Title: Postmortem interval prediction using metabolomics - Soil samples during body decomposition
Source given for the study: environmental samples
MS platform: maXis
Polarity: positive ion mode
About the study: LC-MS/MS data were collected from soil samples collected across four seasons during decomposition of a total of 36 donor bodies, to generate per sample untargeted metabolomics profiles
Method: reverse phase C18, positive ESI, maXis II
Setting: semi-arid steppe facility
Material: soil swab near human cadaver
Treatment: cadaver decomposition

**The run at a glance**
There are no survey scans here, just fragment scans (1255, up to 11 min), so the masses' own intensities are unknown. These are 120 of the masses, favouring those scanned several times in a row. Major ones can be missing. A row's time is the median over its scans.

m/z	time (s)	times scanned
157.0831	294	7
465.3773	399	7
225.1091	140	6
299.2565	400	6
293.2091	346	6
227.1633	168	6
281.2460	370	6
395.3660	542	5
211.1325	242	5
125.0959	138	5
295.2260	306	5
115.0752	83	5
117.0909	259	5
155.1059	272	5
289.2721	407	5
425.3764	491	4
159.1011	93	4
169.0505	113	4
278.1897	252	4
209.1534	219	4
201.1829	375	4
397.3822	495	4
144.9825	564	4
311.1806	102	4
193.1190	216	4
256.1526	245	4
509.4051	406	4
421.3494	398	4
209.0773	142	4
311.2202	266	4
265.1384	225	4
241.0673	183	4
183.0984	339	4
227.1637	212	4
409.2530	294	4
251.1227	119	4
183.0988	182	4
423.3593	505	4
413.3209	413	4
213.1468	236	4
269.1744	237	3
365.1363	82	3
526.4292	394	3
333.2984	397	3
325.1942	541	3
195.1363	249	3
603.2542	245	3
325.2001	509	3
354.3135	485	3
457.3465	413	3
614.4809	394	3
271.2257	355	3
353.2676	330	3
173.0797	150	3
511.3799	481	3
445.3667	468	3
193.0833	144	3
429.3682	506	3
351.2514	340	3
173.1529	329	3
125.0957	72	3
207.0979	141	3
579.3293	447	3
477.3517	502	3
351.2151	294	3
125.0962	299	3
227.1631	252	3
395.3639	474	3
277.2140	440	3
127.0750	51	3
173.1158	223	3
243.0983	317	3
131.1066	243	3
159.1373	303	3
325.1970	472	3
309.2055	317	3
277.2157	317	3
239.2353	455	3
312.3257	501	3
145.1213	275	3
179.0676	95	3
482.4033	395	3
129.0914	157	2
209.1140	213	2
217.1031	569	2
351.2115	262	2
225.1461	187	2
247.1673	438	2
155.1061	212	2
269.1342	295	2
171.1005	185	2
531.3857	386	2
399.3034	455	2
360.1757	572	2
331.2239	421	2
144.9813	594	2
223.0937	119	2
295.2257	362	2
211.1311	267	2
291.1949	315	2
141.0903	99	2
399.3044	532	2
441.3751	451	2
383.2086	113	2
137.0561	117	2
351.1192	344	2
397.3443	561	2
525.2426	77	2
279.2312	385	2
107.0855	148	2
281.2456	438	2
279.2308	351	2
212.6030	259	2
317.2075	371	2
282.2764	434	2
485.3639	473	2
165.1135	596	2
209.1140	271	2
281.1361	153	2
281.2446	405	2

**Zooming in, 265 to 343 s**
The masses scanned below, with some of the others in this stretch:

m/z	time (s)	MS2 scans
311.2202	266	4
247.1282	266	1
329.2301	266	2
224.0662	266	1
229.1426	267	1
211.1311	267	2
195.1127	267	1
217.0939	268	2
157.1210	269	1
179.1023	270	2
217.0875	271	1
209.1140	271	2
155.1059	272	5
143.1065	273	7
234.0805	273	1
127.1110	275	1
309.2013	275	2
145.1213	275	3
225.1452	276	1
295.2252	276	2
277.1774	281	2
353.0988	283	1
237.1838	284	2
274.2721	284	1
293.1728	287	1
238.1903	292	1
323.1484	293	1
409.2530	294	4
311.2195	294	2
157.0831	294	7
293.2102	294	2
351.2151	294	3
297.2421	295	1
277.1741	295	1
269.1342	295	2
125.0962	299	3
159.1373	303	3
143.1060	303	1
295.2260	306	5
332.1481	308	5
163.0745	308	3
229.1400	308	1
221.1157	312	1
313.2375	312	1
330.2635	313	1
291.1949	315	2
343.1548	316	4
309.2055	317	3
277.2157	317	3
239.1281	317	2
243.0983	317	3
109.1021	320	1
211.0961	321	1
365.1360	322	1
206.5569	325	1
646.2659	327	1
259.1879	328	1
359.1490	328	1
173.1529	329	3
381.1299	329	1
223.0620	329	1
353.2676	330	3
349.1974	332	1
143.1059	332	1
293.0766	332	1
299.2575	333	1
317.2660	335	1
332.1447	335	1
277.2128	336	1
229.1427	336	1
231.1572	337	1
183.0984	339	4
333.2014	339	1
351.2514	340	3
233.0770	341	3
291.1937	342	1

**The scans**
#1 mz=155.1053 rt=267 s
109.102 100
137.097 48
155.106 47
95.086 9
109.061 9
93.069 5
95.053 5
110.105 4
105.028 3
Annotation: C9H15O2+; most likely C9H14O2 as [M+H]+. No structure assigned. Confidence 0.98.
Annotated peaks:
  155.106: C9H15O2+ (precursor)
  137.097: C9H13O+ (H2O lost)
  109.102: C8H13+ (CH2O2 lost)
  95.086: C7H11+ (C2H4O2 lost)
  93.069: C7H9+ (C2H6O2 lost)
Structure candidates for C9H14O2 [M+H]+, most likely first:
  2-nonen-4-olide, CCCCCC1C=CC(=O)O1 (43%)
  2-butan-2-yl-2,3-dihydropyran-6-one, CCC(C)C1CC=CC(=O)O1 (5%)
  2-butyl-3-methyl-2H-furan-5-one, CCCCC1OC(=O)C=C1C (3%)
  other (49%)

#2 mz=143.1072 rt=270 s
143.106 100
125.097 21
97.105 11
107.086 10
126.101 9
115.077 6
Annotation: C8H15O2+; most likely C8H14O2 as [M+H]+. No structure assigned. Confidence 0.90.
Annotated peaks:
  143.106: C8H15O2+ (precursor)
  125.097: C8H13O+ (H2O lost)
  115.077: C6H11O2+ (C2H4 lost)
  107.086: C8H11+ (2 H2O lost)
Structure candidates for C8H14O2 [M+H]+, most likely first:
  CCCC1CCCC(=O)O1 (25%)
  4-butyl-2-methylidene-1,3-dioxolane, C=C1OCC(CCCC)O1 (9%)
  5,5-dimethyloxepan-2-one, CC1(C)CCOC(=O)CC1 (6%)
  gamma-Octanolactone, CCCCC1CCC(=O)O1 (6%)
  other (54%)

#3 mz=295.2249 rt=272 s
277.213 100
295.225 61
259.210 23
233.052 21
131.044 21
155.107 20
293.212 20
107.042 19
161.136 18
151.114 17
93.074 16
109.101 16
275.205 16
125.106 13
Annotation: The ion is C18H31O3+.

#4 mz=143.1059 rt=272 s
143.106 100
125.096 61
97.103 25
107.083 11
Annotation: C8H15O2+; most likely C8H14O2 as [M+H]+. No structure assigned. Confidence 0.96.
Annotated peaks:
  143.106: C8H15O2+ (precursor)
  125.096: C8H13O+ (H2O lost)
  97.103: C7H13+ (CH2O2 lost)
Structure candidates for C8H14O2 [M+H]+, most likely first:
  CCCC1CCCC(=O)O1 (11%)
  2-hydroxy-2,5,5-trimethylcyclopentan-1-one, CC1(C)CCC(C)(O)C1=O (4%)
  gamma-Octanolactone, CCCCC1CCC(=O)O1 (3%)
  3,6-Octanedione, CCC(=O)CCC(=O)CC (3%)
  other (79%)

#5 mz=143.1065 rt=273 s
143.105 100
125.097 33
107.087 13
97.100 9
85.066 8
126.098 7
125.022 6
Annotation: C8H15O2+; most likely C8H14O2 as [M+H]+. No structure assigned. Confidence 0.95. Likely class: Lactones.
Annotated peaks:
  143.105: C8H15O2+ (precursor)
  125.097: C8H13O+ (H2O lost)
  107.087: C8H11+ (2 H2O lost)
  97.100: C7H13+ (CH2O2 lost)
  85.066: C5H9O+ (C3H6O lost)
Structure candidates for C8H14O2 [M+H]+, most likely first:
  CCCC1CCCC(=O)O1 (20%)
  gamma-Octanolactone, CCCCC1CCC(=O)O1 (12%)
  other (68%)

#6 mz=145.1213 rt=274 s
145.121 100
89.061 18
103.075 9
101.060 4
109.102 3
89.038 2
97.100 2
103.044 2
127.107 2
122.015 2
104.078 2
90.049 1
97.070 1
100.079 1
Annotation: C8H17O2+; most likely C8H16O2 as [M+H]+. No structure assigned. This scan alone may not settle the call. Confidence 0.91.
Annotated peaks:
  145.121: C8H17O2+ (precursor)
  109.102: C8H13+ (2 H2O lost)
  103.075: C5H11O2+ (C3H6 lost)
  101.060: C5H9O2+ (C3H8 lost)
  97.100: C7H13+ (CH4O2 lost)
Structure candidates for C8H16O2 [M+H]+, most likely first:
  octanoate, CCCCCCCC(=O)O (21%)
  6-Methylheptanoic acid, CC(C)CCCCC(=O)O (5%)
  Methyl heptanoate, CCCCCCC(=O)OC (4%)
  other (70%)

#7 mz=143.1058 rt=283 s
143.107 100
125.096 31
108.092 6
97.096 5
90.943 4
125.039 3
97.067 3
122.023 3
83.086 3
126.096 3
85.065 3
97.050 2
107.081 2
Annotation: C8H15O2+; most likely C8H14O2 as [M+H]+. No structure assigned. This scan alone may not settle the call. Confidence 0.73.
Annotated peaks:
  143.107: C8H15O2+ (precursor)
  125.096: C8H13O+ (H2O lost)
  85.065: C5H9O+ (C3H6O lost)
  83.086: C6H11+ (C2H4O2 lost)

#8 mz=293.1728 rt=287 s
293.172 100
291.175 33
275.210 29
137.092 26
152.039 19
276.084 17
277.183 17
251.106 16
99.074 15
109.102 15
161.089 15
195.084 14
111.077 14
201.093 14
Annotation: Low-mass fragments fit 109.102 C8H13+.

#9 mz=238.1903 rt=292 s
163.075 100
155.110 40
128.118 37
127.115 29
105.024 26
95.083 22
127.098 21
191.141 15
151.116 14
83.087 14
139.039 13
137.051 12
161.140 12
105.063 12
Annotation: Low-mass fragments fit 83.087 C6H11+.

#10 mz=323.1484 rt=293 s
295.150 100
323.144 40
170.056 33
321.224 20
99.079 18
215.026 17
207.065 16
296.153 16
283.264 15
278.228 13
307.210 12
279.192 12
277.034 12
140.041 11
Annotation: Tentative formulas, best first: C17H23O6+, score 0.09.

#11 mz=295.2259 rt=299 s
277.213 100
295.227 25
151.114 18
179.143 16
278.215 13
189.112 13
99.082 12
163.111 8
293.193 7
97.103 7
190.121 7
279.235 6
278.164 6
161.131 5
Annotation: The ion is C18H31O3+. Confidence 0.99. Likely class: Fatty Acyls.
Annotated peaks:
  295.227: C18H31O3+ (precursor)
  277.213: C18H29O2+ (H2O lost)
  179.143: C12H19O+
  163.111: C11H15O+
  161.131: C12H17+
  99.082: C6H11O+

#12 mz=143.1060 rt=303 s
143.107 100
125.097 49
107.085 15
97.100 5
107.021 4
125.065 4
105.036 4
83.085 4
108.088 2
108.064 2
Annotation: C8H15O2+; most likely C8H14O2 as [M+H]+. No structure assigned. Confidence 0.95. Likely class: Lactones.
Annotated peaks:
  143.107: C8H15O2+ (precursor)
  125.097: C8H13O+ (H2O lost)
  107.085: C8H11+ (2 H2O lost)
  97.100: C7H13+ (CH2O2 lost)
  83.085: C6H11+ (C2H4O2 lost)
Structure candidates for C8H14O2 [M+H]+, most likely first:
  CCCC1CCCC(=O)O1 (20%)
  gamma-Octanolactone, CCCCC1CCC(=O)O1 (12%)
  other (68%)

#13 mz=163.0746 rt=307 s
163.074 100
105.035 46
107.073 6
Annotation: The ion is C10H11O2+. Confidence 0.99.
Annotated peaks:
  163.074: C10H11O2+ (precursor)
  105.035: C7H5O+ (C3H6O lost)
Structure candidates, most likely first:
  Benzoylacetone, CC(=O)CC(=O)c1ccccc1 as [M+H]+ (8%)
  Allyl benzoate, C=CCOC(=O)c1ccccc1 as [M+H]+ (8%)
  3-hydroxypropyl benzoate, O=C(OCCCO)c1ccccc1 as [M+H-H2O]+ (4%)
  other (80%)

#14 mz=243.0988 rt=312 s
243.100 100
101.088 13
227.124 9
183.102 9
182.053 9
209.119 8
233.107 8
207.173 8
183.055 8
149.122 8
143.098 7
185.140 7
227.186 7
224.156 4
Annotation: The ion is C13H16NaO3+. Another ion of the same compound would help confirm this.

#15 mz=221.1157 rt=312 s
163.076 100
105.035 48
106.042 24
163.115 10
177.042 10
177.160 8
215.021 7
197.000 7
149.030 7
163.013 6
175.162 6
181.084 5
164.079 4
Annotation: The ion is C13H17O3+. This scan alone may not settle the call. Confidence 0.97.
Annotated peaks:
  163.076: C10H11O2+ (C3H6O lost)
  105.035: C7H5O+

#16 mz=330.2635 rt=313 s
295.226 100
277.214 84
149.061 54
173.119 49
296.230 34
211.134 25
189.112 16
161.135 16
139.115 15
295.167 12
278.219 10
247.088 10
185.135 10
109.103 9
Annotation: Tentative composition C18H36NO4+. Confidence 0.84.
Annotated peaks:
  295.226: C18H31O3+ (H2O + NH3 lost)
  277.214: C18H29O2+ (2 H2O + NH3 lost)
  189.112: C9H17O4+
  149.061: C9H9O2+
  109.103: C8H13+

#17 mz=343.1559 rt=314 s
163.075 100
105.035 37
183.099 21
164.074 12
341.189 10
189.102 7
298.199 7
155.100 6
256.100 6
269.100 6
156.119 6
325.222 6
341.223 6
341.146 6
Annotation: [M+H]+ of C20H22O5; probably Di(propylene glycol) dibenzoate, CC(COCC(C)OC(=O)c1ccccc1)OC(=O)c1ccccc1 or a near isomer. Confidence 0.74. Likely class: Benzene and substituted derivatives.
Annotated peaks:
  163.075: C10H11O2+
  105.035: C7H5O+
Structure candidates for C20H22O5 [M+H]+, most likely first:
  Di(propylene glycol) dibenzoate, CC(COCC(C)OC(=O)c1ccccc1)OC(=O)c1ccccc1 (43%)
  2-(2-benzoyloxypropoxy)propyl benzoate, CC(COC(=O)c1ccccc1)OCC(C)OC(=O)c1ccccc1 (7%)
  3-(3-benzoyloxypropoxy)propyl benzoate, O=C(OCCCOCCCOC(=O)c1ccccc1)c1ccccc1 (5%)
  other (45%)

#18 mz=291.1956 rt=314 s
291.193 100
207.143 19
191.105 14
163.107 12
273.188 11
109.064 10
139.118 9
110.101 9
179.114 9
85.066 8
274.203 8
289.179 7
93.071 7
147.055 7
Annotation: The ion is C18H27O3+. This scan alone may not settle the call.

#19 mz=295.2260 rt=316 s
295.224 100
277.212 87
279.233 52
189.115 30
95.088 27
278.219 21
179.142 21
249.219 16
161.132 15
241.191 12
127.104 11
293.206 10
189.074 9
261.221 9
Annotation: Tentative composition C18H31O3+.

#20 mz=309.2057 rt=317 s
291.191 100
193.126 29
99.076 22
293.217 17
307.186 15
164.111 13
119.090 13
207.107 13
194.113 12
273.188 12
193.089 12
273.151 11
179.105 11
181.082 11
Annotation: Tentative composition C18H29O4+. This scan alone may not settle the call. Much of the strong signal is not assigned to this ion.

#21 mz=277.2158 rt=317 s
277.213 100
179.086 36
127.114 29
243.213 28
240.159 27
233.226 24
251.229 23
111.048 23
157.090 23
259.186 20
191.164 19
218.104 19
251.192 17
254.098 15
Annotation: The ion is C18H29O2+. This scan alone may not settle the call. Much of the strong signal is not assigned to this ion.

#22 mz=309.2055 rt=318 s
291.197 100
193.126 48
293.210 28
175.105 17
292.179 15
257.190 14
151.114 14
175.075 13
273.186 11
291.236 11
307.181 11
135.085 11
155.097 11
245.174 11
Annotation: Tentative composition C18H29O4+.

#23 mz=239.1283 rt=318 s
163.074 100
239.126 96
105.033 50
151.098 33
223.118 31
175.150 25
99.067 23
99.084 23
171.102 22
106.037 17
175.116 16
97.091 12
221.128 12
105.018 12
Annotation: C13H19O4+; most likely C13H18O4 as [M+H]+. No structure assigned. Confidence 0.91. Likely class: Benzene and substituted derivatives. This scan alone may not settle the call.
Annotated peaks:
  239.126: C13H19O4+ (precursor)
  171.102: C9H15O3+ (C4H4O lost)
  163.074: C10H11O2+ (C3H8O2 lost)
  151.098: C6H15O4+ (C7H4 lost)
  105.033: C7H5O+
  105.018: C3H5O4+

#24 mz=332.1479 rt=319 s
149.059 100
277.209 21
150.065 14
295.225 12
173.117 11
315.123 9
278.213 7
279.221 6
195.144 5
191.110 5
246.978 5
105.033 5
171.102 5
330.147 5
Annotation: Tentative composition C18H22NO5+. Confidence 0.71.
Annotated peaks:
  315.123: C18H19O5+ (NH3 lost)
  173.117: C9H17O3+
  171.102: C9H15O3+
  149.059: C9H9O2+
  105.033: C7H5O+

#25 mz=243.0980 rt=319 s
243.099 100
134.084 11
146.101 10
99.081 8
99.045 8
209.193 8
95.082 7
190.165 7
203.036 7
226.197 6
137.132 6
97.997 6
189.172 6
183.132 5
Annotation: Tentative composition C13H16NaO3+. Another ion of the same compound would help confirm this.

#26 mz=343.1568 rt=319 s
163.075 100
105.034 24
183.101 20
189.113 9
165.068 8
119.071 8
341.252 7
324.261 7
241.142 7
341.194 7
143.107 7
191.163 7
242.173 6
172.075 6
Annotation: Tentatively Di(propylene glycol) dibenzoate, CC(COCC(C)OC(=O)c1ccccc1)OC(=O)c1ccccc1 (C20H22O5, [M+H]+). This scan alone may not settle the call. Confidence 0.58.
Annotated peaks:
  189.113: C9H17O4+
  183.101: C10H15O3+
  163.075: C10H11O2+
  143.107: C8H15O2+
  119.071: C5H11O3+
  105.034: C7H5O+
Structure candidates for C20H22O5 [M+H]+, most likely first:
  Di(propylene glycol) dibenzoate, CC(COCC(C)OC(=O)c1ccccc1)OC(=O)c1ccccc1 (58%)
  2-(2-benzoyloxypropoxy)propyl benzoate, CC(COC(=O)c1ccccc1)OCC(C)OC(=O)c1ccccc1 (4%)
  3-(2-benzoyloxypropoxy)propyl benzoate, CC(COCCCOC(=O)c1ccccc1)OC(=O)c1ccccc1 (3%)
  other (35%)

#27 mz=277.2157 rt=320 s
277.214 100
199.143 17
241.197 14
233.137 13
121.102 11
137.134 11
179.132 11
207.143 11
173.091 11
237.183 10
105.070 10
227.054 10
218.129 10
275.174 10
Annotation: The ion is C18H29O2+. This scan alone may not settle the call.

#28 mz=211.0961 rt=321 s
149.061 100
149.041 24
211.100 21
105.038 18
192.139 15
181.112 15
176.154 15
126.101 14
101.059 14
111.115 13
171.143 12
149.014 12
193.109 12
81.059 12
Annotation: The ion is C11H15O4+. This scan alone may not settle the call.

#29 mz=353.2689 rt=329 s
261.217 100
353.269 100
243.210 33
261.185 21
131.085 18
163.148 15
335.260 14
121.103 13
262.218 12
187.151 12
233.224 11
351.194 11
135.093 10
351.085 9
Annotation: The ion is C21H37O4+.

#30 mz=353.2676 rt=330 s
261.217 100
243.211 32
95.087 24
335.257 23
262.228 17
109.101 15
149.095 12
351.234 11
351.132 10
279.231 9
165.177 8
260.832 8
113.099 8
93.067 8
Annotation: Mass differences fit H2O to 335.257.

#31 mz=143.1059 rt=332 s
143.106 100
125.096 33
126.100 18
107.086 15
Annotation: C8H15O2+; most likely C8H14O2 as [M+H]+. No structure assigned. Confidence 0.96.
Annotated peaks:
  143.106: C8H15O2+ (precursor)
  125.096: C8H13O+ (H2O lost)
  107.086: C8H11+ (2 H2O lost)
Structure candidates for C8H14O2 [M+H]+, most likely first:
  gamma-Octanolactone, CCCCC1CCC(=O)O1 (16%)
  octane-2,7-dione, CC(=O)CCCCC(C)=O (3%)
  1,4-dimethyl-7-oxabicyclo[2.2.1]heptan-2-ol, CC12CCC(C)(O1)C(O)C2 (3%)
  other (78%)

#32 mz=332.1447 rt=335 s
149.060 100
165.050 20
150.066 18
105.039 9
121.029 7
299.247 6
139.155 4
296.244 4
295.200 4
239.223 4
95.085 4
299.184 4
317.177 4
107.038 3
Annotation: Likely Diethylene glycol dibenzoate, O=C(OCCOCCOC(=O)c1ccccc1)c1ccccc1 (C18H18O5, [M+NH4]+). Confidence 0.84. Likely class: Benzene and substituted derivatives. This scan alone may not settle the call.
Annotated peaks:
  149.060: C9H9O2+ (piece *CCOC(=O)c1ccccc1)
  121.029: C7H5O2+ (piece *OC(=O)c1ccccc1)
Structure candidates for C18H18O5 [M+NH4]+, most likely first:
  Diethylene glycol dibenzoate, O=C(OCCOCCOC(=O)c1ccccc1)c1ccccc1 (84%)
  other (16%)

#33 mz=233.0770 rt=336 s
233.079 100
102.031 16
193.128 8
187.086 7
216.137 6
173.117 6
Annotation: Tentative composition C11H14NaO4+. This scan alone may not settle the call.

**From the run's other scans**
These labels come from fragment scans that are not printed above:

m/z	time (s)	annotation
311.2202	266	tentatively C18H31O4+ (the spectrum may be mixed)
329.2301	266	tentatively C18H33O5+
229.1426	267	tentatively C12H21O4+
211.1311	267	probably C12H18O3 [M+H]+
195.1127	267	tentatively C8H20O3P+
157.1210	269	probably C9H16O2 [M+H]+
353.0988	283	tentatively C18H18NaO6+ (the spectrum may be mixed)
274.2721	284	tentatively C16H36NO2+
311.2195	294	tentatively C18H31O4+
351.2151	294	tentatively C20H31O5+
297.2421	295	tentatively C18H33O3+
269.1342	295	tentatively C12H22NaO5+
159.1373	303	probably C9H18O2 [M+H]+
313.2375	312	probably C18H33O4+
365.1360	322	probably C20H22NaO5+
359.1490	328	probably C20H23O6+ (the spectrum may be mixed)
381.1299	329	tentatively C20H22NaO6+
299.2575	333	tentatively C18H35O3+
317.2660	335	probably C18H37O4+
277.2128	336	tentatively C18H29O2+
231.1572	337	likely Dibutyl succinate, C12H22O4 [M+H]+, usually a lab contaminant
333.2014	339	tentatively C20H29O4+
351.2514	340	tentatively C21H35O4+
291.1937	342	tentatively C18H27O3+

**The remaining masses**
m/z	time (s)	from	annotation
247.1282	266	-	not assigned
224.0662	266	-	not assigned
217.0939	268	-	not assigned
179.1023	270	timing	probably [M+Na]+ of the molecule that gives 157.1210 (C9H16O2)
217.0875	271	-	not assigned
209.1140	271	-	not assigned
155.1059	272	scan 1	probably C9H14O2 [M+H]+
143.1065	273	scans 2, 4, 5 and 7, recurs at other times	probably C8H14O2 [M+H]+ (perhaps background, or a peak's tail)
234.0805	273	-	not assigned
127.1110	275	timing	probably [M+H-H2O]+ of the molecule that gives 145.1213 (C8H16O2)
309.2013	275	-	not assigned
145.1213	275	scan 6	probably C8H16O2 [M+H]+
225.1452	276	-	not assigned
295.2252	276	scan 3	probably C18H31O3+
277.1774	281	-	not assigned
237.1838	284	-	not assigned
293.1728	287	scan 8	not assigned
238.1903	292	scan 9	not assigned
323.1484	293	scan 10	not assigned
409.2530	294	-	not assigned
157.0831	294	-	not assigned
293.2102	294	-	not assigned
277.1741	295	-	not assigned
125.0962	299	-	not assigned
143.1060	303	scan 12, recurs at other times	probably C8H14O2 [M+H]+ (perhaps background, or a peak's tail)
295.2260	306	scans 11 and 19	C18H31O3+
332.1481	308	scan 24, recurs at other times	tentatively C18H22NO5+ (perhaps background, or a peak's tail)
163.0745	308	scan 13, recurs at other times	C10H11O2+ (perhaps background, or a peak's tail)
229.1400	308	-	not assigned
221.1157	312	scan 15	probably C13H17O3+
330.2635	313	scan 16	tentatively C18H36NO4+
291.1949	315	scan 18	probably C18H27O3+
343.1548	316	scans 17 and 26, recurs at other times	likely Di(propylene glycol) dibenzoate or an isomer, C20H22O5 [M+H]+, usually a lab contaminant (perhaps background, or a peak's tail)
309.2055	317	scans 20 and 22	tentatively C18H29O4+ (the spectrum may be mixed)
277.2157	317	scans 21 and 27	probably C18H29O2+ (the spectrum may be mixed)
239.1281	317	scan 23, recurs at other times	probably C13H18O4 [M+H]+ (perhaps background, or a peak's tail)
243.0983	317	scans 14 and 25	probably C13H16NaO3+
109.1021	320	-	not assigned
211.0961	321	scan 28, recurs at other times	probably C11H15O4+ (perhaps background, or a peak's tail)
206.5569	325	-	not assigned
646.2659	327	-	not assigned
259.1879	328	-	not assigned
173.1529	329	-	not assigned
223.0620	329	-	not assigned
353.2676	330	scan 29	probably C21H37O4+
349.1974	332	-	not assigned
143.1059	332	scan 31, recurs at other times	probably C8H14O2 [M+H]+ (perhaps background, or a peak's tail)
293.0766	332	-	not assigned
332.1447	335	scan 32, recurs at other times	likely Diethylene glycol dibenzoate, C18H18O5 [M+NH4]+, usually a lab contaminant (perhaps background, or a peak's tail)
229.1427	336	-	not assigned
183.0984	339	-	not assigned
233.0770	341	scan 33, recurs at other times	tentatively C11H14NaO4+ (perhaps background, or a peak's tail)

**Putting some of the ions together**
- At 269 s, 2 masses probably come from one molecule, C9H16O2: 157.1210 [M+H]+ and 179.1023 [M+Na]+.
- At 275 s, 2 masses probably come from one molecule, C8H16O2: 145.1213 [M+H]+ and 127.1110 [M+H-H2O]+.